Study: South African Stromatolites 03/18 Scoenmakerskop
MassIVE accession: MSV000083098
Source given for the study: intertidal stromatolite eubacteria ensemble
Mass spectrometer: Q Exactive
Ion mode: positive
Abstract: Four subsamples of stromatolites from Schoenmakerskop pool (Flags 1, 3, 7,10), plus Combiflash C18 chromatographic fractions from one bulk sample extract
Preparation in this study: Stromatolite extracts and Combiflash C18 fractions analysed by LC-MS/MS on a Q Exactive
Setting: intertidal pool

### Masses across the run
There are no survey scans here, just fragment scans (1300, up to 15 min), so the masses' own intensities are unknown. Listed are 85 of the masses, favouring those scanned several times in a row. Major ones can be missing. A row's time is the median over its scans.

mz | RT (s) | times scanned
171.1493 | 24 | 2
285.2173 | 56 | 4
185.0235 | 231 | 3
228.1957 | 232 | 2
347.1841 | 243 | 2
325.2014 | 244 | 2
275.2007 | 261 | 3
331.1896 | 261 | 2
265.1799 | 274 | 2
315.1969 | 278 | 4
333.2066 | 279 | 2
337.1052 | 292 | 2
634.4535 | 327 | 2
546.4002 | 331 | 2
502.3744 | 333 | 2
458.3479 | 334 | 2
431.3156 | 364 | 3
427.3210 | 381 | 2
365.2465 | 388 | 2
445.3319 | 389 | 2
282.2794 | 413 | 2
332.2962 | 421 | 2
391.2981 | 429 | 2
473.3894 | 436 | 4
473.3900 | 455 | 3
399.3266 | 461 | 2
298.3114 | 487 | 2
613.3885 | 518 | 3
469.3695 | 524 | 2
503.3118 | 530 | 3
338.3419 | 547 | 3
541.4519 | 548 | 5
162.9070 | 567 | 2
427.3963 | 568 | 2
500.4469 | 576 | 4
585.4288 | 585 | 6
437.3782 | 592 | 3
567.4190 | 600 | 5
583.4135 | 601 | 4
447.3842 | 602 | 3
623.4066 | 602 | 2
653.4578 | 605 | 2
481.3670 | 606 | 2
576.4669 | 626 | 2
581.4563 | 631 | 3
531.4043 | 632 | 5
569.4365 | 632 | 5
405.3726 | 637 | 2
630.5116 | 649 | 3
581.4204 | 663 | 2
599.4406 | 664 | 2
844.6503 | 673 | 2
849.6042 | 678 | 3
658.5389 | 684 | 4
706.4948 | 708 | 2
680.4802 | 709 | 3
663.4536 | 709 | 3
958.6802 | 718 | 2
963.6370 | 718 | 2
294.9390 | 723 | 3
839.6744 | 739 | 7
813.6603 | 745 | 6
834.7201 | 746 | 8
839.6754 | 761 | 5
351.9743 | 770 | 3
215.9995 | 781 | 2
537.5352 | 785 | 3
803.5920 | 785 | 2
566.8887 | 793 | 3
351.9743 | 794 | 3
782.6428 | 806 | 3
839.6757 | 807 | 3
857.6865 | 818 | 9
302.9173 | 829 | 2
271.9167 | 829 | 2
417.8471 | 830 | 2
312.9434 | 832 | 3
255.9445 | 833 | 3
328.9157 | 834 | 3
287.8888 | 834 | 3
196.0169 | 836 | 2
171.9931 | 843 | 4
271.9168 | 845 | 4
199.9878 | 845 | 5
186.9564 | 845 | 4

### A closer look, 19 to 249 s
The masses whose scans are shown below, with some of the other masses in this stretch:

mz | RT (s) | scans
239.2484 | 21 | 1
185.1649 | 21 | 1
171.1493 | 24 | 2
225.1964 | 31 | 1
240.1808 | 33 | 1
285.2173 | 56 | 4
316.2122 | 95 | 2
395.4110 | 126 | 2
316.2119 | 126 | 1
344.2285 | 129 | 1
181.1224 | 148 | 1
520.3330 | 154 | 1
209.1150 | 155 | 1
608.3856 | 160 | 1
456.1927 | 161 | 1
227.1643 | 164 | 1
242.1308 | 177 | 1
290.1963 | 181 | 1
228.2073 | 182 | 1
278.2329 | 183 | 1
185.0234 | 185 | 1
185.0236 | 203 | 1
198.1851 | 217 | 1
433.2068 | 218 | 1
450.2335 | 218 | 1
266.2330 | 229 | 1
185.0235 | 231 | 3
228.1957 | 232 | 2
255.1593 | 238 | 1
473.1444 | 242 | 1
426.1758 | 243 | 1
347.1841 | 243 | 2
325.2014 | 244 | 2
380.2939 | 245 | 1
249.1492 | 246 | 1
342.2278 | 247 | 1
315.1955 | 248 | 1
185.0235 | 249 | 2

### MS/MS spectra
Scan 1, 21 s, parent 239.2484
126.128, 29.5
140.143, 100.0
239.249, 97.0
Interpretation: Ion C15H31N2+, likely [M+H]+ of C15H30N2; structure open. Confidence 0.98.
Fragment ions: 239.249: C15H31N2+ precursor; 140.143: C9H18N+ (C6H13N lost); 126.128: C8H16N+ (C7H15N lost)

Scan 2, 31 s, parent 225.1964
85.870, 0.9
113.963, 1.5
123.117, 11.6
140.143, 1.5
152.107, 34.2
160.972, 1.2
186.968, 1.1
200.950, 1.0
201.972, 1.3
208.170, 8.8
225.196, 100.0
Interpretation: Ion C13H25N2O+, likely [M+H]+ of C13H24N2O; structure open. Confidence 0.95.
Fragment ions: 225.196: C13H25N2O+ precursor; 208.170: C13H22NO+ (NH3 lost); 152.107: C9H14NO+ (C4H11N lost); 140.143: C9H18N+ (C4H7NO lost); 123.117: C9H15+ (C4H10N2O lost)
Chance of each structure for C13H24N2O [M+H]+: C=C(C)C(=O)NC1CC(C)(C)NC(C)(C)C1 0.47; 1-(2,2,6,6-tetramethylpiperidin-4-yl)pyrrolidin-2-one, CC1(C)CC(N2CCCC2=O)CC(C)(C)N1 0.20; N-(2,2,6,6-tetramethylpiperidin-4-yl)but-2-enamide, CC=CC(=O)NC1CC(C)(C)NC(C)(C)C1 0.06; CC1(C)CC(NC(=O)C2CC2)CC(C)(C)N1 0.04; something else 0.23

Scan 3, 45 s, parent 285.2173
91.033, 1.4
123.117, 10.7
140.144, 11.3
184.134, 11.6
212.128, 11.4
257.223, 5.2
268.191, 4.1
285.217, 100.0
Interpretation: Tentative composition C15H29N2O3+. Confidence 0.81.
Fragment ions: 285.217: C15H29N2O3+ precursor; 268.191: C15H26NO3+ (NH3 lost); 257.223: C14H29N2O2+ (CO lost); 212.128: C11H18NO3+ (C4H11N lost); 184.134: C10H18NO2+ (C5H11NO lost); 140.144: C9H18N+ (C6H11NO3 lost); 123.117: C9H15+ (C6H14N2O3 lost)

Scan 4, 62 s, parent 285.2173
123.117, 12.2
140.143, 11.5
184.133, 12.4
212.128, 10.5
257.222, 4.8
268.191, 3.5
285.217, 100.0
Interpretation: Tentative composition C15H29N2O3+. Confidence 0.81.
Fragment ions: 285.217: C15H29N2O3+ precursor; 268.191: C15H26NO3+ (NH3 lost); 257.222: C14H29N2O2+ (CO lost); 212.128: C11H18NO3+ (C4H11N lost); 184.133: C10H18NO2+ (C5H11NO lost); 140.143: C9H18N+ (C6H11NO3 lost); 123.117: C9H15+ (C6H14N2O3 lost)

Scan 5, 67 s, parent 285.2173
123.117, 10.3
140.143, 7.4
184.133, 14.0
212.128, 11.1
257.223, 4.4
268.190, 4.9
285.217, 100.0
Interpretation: Tentative composition C15H29N2O3+. Confidence 0.81.
Fragment ions: 285.217: C15H29N2O3+ precursor; 268.190: C15H26NO3+ (NH3 lost); 257.223: C14H29N2O2+ (CO lost); 212.128: C11H18NO3+ (C4H11N lost); 184.133: C10H18NO2+ (C5H11NO lost); 140.143: C9H18N+ (C6H11NO3 lost); 123.117: C9H15+ (C6H14N2O3 lost)

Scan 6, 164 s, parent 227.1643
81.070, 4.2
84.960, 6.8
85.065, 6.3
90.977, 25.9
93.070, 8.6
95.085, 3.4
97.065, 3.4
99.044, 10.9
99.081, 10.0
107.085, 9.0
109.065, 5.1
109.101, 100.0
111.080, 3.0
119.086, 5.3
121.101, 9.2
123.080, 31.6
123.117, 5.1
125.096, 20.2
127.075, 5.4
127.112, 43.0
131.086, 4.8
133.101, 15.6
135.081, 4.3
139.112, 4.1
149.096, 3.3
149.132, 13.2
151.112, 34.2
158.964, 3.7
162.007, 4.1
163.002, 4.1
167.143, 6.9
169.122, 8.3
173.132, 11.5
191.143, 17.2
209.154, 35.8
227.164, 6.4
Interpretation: Ion C13H23O3+, likely [M+H]+ of C13H22O3; structure open. Confidence 0.89.
Fragment ions: 227.164: C13H23O3+ precursor; 209.154: C13H21O2+ (H2O lost); 191.143: C13H19O+ (2 H2O lost); 173.132: C13H17+ (3 H2O lost); 169.122: C10H17O2+ (C3H6O lost); 167.143: C11H19O+ (C2H4O2 lost); 151.112: C10H15O+ (C3H8O2 lost); 149.132: C11H17+ (C2H6O3 lost); 139.112: C9H15O+ (C4H8O2 lost); 133.101: C10H13+; 131.086: C10H11+; 127.112: C8H15O+ (C5H8O2 lost); 127.075: C7H11O2+ (C6H12O lost); 125.096: C8H13O+ (C5H10O2 lost); 123.117: C9H15+ (C4H8O3 lost); 123.080: C8H11O+ (C5H12O2 lost); 121.101: C9H13+ (C4H10O3 lost); 119.086: C9H11+; 109.101: C8H13+ (C5H10O3 lost); 109.065: C7H9O+ (C6H14O2 lost); 107.085: C8H11+ (C5H12O3 lost); 99.081: C6H11O+ (C7H12O2 lost); 99.044: C5H7O2+ (C8H16O lost); 93.070: C7H9+ (C6H14O3 lost); 85.065: C5H9O+ (C8H14O2 lost); 81.070: C6H9+ (C7H14O3 lost)
Chance of each structure for C13H22O3 [M+H]+: 6,6-dimethyl-2,5,10-undecanetrione, CC(=O)CCCC(C)(C)C(=O)CCC(C)=O 0.14; something else 0.86

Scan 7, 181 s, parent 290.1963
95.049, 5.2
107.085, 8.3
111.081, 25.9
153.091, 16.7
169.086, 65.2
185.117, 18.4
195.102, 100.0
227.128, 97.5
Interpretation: Ion C14H28NO5+, likely [M+NH4]+ of C14H24O5; structure open. Confidence 0.99.
Fragment ions: 227.128: C12H19O4+; 195.102: C11H15O3+; 185.117: C10H17O3+ (C4H11NO2 lost); 153.091: C9H13O2+; 111.081: C7H11O+ (C7H17NO4 lost); 107.085: C8H11+; 95.049: C6H7O+

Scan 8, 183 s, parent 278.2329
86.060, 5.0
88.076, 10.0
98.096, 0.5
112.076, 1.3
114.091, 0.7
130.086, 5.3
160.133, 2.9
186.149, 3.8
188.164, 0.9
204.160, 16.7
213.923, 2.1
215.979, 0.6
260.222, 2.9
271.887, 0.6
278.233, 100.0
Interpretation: Ion C14H32NO4+, likely [M+H]+ of C14H31NO4; structure open. Confidence 1.00.
Fragment ions: 278.233: C14H32NO4+ precursor; 260.222: C14H30NO3+ (H2O lost); 204.160: C10H22NO3+ (C4H10O lost); 188.164: C10H22NO2+ (C4H10O2 lost); 160.133: C8H18NO2+ (C6H14O2 lost); 130.086: C6H12NO2+; 114.091: C6H12NO+; 112.076: C6H10NO+; 88.076: C4H10NO+ (C10H22O3 lost); 86.060: C4H8NO+
Chance of each structure for C14H31NO4 [M+H]+: 1-butoxy-3-[(3-butoxy-2-hydroxypropyl)amino]propan-2-ol, CCCCOCC(O)CNCC(O)COCCCC 0.44; something else 0.56

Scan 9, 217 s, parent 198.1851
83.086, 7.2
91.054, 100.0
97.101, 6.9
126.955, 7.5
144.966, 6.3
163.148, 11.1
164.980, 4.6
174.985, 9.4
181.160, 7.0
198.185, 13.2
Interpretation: Ion formula C12H24NO+; adduct and structure open. Confidence 0.99.
Fragment ions: 198.185: C12H24NO+ precursor; 181.160: C12H21O+ (NH3 lost); 163.148: C12H19+ (H2O + NH3 lost); 97.101: C7H13+ (C5H11NO lost); 91.054: C7H7+; 83.086: C6H11+ (C6H13NO lost)

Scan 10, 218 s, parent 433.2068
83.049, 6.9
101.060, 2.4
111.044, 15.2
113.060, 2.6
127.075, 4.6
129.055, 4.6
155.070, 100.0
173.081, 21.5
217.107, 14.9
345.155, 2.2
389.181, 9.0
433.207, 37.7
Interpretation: Ion formula C20H33O10+; adduct and structure open. Confidence 0.94.
Fragment ions: 433.207: C20H33O10+ precursor; 389.181: C18H29O9+ (C2H4O lost); 217.107: C10H17O5+; 173.081: C8H13O4+; 155.070: C8H11O3+; 129.055: C6H9O3+; 127.075: C7H11O2+; 111.044: C6H7O2+; 83.049: C5H7O+

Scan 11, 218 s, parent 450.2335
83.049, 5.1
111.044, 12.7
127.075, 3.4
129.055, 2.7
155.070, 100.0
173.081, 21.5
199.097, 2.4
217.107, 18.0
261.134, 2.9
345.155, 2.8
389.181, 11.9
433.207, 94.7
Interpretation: [M+NH4]+ of C20H32O10, probably 1,4,7,14,17,20-hexaoxacyclohexacosane-8,13,21,26-tetrone, O=C1CCCCC(=O)OCCOCCOC(=O)CCCCC(=O)OCCOCCO1. Confidence 0.73. Likely class: Carboxylic acids and derivatives.
Fragment ions: 433.207: C20H33O10+ (NH3 lost); 389.181: C18H29O9+ (C2H7NO lost); 217.107: C10H17O5+; 173.081: C8H13O4+; 155.070: C8H11O3+; 111.044: C6H7O2+; 83.049: C5H7O+
Chance of each structure for C20H32O10 [M+NH4]+: 1,4,7,14,17,20-hexaoxacyclohexacosane-8,13,21,26-tetrone, O=C1CCCCC(=O)OCCOCCOC(=O)CCCCC(=O)OCCOCCO1 0.73; something else 0.27

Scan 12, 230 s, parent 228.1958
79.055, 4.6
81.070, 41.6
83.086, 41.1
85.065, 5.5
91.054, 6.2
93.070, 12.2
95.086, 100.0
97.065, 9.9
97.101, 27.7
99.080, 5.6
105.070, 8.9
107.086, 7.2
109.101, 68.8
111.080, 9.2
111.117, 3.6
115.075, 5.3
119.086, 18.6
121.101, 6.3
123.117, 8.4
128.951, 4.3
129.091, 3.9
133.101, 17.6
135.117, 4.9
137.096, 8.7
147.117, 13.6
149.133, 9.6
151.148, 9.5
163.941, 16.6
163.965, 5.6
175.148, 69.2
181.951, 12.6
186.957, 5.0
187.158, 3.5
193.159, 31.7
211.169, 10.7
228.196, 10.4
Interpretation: Ion formula C13H26NO2+; adduct and structure open. Confidence 1.00.
Fragment ions: 228.196: C13H26NO2+ precursor; 211.169: C13H23O2+ (NH3 lost); 193.159: C13H21O+ (H2O + NH3 lost); 175.148: C13H19+ (2 H2O + NH3 lost); 151.148: C11H19+ (C2H7NO2 lost); 149.133: C11H17+; 147.117: C11H15+; 135.117: C10H15+; 133.101: C10H13+; 123.117: C9H15+ (C4H11NO2 lost); 121.101: C9H13+; 119.086: C9H11+; 115.075: C6H11O2+ (C7H15N lost); 111.080: C7H11O+ (C6H15NO lost); 109.101: C8H13+ (C5H13NO2 lost); 107.086: C8H11+; 105.070: C8H9+; 99.080: C6H11O+ (C7H15NO lost); 97.101: C7H13+ (C6H13NO2 lost); 97.065: C6H9O+ (C7H17NO lost); 95.086: C7H11+ (C6H15NO2 lost); 93.070: C7H9+; 91.054: C7H7+; 85.065: C5H9O+ (C8H17NO lost); 83.086: C6H11+ (C7H15NO2 lost); 81.070: C6H9+ (C7H17NO2 lost); 79.055: C6H7+

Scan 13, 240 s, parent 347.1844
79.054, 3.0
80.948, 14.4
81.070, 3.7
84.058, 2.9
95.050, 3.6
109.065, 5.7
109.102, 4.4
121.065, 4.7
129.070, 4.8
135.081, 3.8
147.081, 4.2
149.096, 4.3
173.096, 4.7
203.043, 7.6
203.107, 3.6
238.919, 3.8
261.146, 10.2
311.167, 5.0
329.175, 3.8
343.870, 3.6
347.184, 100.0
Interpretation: Neutral losses: H2O to 329.175. Fragments with one fitting formula: 149.096 C10H13O+, 135.081 C9H11O+, 129.070 C10H9+, 121.065 C8H9O+, 109.102 C8H13+, 109.065 C7H9O+, 95.050 C6H7O+, 81.070 C6H9+, 79.054 C6H7+. No confident formula. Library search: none.

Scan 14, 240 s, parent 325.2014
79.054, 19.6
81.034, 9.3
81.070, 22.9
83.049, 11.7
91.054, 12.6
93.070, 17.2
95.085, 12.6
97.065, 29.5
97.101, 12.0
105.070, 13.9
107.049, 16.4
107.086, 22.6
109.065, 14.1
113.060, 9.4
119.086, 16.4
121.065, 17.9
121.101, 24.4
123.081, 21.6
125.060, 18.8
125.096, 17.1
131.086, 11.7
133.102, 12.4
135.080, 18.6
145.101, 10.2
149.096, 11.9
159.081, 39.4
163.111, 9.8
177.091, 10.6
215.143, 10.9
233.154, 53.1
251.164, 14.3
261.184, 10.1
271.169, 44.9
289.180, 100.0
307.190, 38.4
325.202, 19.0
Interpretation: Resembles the [M+H-H2O]+ spectrum of FA 18:2;O3 (m/z 311.2217); the precursor differs by +O -H2. (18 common, 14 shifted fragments) Ion formula C18H29O5+. Treat the relationship as a lead only.
Fragment ions: 325.202: C18H29O5+ precursor; 307.190: C18H27O4+ (H2O lost); 289.180: C18H25O3+ (2 H2O lost); 271.169: C18H23O2+ (3 H2O lost); 177.091: C11H13O2+ (C7H16O3 lost); 163.111: C11H15O+ (C7H14O4 lost); 159.081: C11H11O+; 149.096: C10H13O+ (C8H16O4 lost); 145.101: C11H13+ (C7H16O5 lost); 135.080: C9H11O+ (C9H18O4 lost); 133.102: C10H13+ (C8H16O5 lost); 131.086: C10H11+ (C8H18O5 lost); 125.096: C8H13O+; 125.060: C7H9O2+; 123.081: C8H11O+; 121.101: C9H13+; 121.065: C8H9O+; 119.086: C9H11+; 109.065: C7H9O+; 107.086: C8H11+; 107.049: C7H7O+; 105.070: C8H9+; 97.101: C7H13+; 97.065: C6H9O+; 95.085: C7H11+; 93.070: C7H9+; 91.054: C7H7+; 83.049: C5H7O+; 81.070: C6H9+; 81.034: C5H5O+; 79.054: C6H7+

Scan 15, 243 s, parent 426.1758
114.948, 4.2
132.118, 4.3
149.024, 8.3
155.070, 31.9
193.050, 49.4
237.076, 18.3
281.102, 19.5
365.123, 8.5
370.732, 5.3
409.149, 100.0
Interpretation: Ion C20H28NO9+, likely [M+NH4]+ of C20H24O9; structure open. Confidence 0.94.
Fragment ions: 409.149: C20H25O9+ (NH3 lost); 365.123: C18H21O8+ (C2H7NO lost); 281.102: C14H17O6+ (C6H11NO3 lost); 237.076: C12H13O5+ (C8H15NO4 lost); 193.050: C10H9O4+; 155.070: C8H11O3+; 149.024: C8H5O3+
Chance of each structure for C20H24O9 [M+NH4]+: O=C1CCCCC(=O)OCCOC(=O)c2cccc(c2)C(=O)OCCOCCO1 0.10; O=C1CCCCC(=O)OCCOC(=O)c2ccccc2C(=O)OCCOCCO1 0.05; something else 0.85

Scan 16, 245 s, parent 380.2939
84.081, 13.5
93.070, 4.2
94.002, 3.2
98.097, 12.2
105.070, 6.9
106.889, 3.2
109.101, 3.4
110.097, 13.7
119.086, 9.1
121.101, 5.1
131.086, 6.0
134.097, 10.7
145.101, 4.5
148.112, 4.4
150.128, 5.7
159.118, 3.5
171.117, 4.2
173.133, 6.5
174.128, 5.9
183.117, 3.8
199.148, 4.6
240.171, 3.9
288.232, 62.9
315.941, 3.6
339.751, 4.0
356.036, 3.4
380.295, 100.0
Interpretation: Fragments with one fitting formula: 174.128 C12H16N+, 173.133 C13H17+, 171.117 C13H15+, 150.128 C10H16N+, 148.112 C10H14N+, 145.101 C11H13+, 134.097 C9H12N+, 131.086 C10H11+, 121.101 C9H13+, 119.086 C9H11+, 110.097 C7H12N+, 109.101 C8H13+, 105.070 C8H9+, 98.097 C6H12N+, 93.070 C7H9+, 84.081 C5H10N+. Often a marker: 84.081 (lysine or pipecolate immonium); isomers are possible. Formula candidates: C26H38NO+, score 0.37. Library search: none.

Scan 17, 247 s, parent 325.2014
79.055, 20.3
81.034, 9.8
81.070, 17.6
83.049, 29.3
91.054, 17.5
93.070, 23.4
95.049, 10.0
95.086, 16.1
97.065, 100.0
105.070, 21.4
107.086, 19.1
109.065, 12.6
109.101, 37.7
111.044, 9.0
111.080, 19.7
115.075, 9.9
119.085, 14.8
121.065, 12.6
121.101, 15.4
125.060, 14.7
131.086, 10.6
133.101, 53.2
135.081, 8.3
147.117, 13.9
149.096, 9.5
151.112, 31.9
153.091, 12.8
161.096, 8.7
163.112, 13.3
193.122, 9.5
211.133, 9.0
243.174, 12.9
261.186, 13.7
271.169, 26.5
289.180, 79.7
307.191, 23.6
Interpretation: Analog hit: FA 18:2;O3 | [M+H-H2O]+ | delta +13.9793 | +O -H2. (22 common, 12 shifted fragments) Ion formula C18H29O5+. Treat the relationship as a lead only.
Fragment ions: 307.191: C18H27O4+ (H2O lost); 289.180: C18H25O3+ (2 H2O lost); 271.169: C18H23O2+ (3 H2O lost); 243.174: C17H23O+; 163.112: C11H15O+ (C7H14O4 lost); 161.096: C11H13O+ (C7H16O4 lost); 151.112: C10H15O+ (C8H14O4 lost); 149.096: C10H13O+ (C8H16O4 lost); 147.117: C11H15+ (C7H14O5 lost); 135.081: C9H11O+ (C9H18O4 lost); 133.101: C10H13+ (C8H16O5 lost); 131.086: C10H11+ (C8H18O5 lost); 125.060: C7H9O2+; 121.101: C9H13+; 121.065: C8H9O+; 119.085: C9H11+; 111.080: C7H11O+; 111.044: C6H7O2+; 109.101: C8H13+; 109.065: C7H9O+; 107.086: C8H11+; 105.070: C8H9+; 97.065: C6H9O+; 95.086: C7H11+; 95.049: C6H7O+; 93.070: C7H9+; 91.054: C7H7+; 83.049: C5H7O+; 81.070: C6H9+; 81.034: C5H5O+; 79.055: C6H7+

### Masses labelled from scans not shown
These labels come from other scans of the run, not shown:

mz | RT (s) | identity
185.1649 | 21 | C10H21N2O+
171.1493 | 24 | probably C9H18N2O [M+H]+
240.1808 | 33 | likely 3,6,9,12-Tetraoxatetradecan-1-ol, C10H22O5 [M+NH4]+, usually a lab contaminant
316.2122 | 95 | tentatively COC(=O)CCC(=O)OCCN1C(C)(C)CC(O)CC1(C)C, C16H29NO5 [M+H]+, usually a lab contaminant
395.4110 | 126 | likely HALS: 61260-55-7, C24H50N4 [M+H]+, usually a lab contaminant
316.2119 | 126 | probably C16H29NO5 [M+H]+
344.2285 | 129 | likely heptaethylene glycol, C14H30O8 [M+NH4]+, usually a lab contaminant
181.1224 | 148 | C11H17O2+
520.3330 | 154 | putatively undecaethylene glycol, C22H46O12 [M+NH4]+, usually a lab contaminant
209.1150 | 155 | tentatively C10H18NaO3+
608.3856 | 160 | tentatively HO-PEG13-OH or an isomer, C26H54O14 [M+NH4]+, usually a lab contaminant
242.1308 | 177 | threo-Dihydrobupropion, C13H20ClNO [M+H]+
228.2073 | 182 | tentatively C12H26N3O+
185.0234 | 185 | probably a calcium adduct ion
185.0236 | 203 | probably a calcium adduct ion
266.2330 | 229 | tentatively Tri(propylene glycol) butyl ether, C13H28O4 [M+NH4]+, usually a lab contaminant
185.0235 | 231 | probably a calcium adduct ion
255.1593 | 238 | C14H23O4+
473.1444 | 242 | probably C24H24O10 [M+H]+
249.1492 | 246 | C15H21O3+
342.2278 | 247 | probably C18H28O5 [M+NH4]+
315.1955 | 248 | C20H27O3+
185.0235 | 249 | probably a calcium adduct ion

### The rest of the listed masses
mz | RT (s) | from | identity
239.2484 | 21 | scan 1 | probably C15H30N2 [M+H]+
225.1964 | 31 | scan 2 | probably C13H24N2O [M+H]+
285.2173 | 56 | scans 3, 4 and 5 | tentatively C15H29N2O3+
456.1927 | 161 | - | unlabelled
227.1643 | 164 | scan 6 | probably C13H22O3 [M+H]+
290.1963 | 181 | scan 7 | probably C14H24O5 [M+NH4]+
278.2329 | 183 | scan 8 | probably C14H31NO4 [M+H]+
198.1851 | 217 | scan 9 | C12H24NO+
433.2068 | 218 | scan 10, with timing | probably [M+H]+ of the molecule that gives 450.2335 (C20H32O10), usually a lab contaminant
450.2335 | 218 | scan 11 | likely 1,4,7,14,17,20-hexaoxacyclohexacosane-8,13,21,26-tetrone, C20H32O10 [M+NH4]+, usually a lab contaminant
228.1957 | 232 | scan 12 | C13H26NO2+
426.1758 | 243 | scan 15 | probably C20H24O9 [M+NH4]+
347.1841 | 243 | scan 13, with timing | probably [M+Na]+ of the molecule that gives 342.2278 (C18H28O5)
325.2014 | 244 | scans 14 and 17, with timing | probably [M+H]+ of the molecule that gives 342.2278 (C18H28O5)
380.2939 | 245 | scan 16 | unlabelled

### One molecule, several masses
- At 218 s, 2 masses probably come from one molecule, likely 1,4,7,14,17,20-hexaoxacyclohexacosane-8,13,21,26-tetrone (C20H32O10), usually a lab contaminant: 450.2335 [M+NH4]+ and 433.2068 [M+H]+.
- At 247 s, 3 masses probably come from one molecule, C18H28O5: 342.2278 [M+NH4]+, 325.2014 [M+H]+ and 347.1841 [M+Na]+.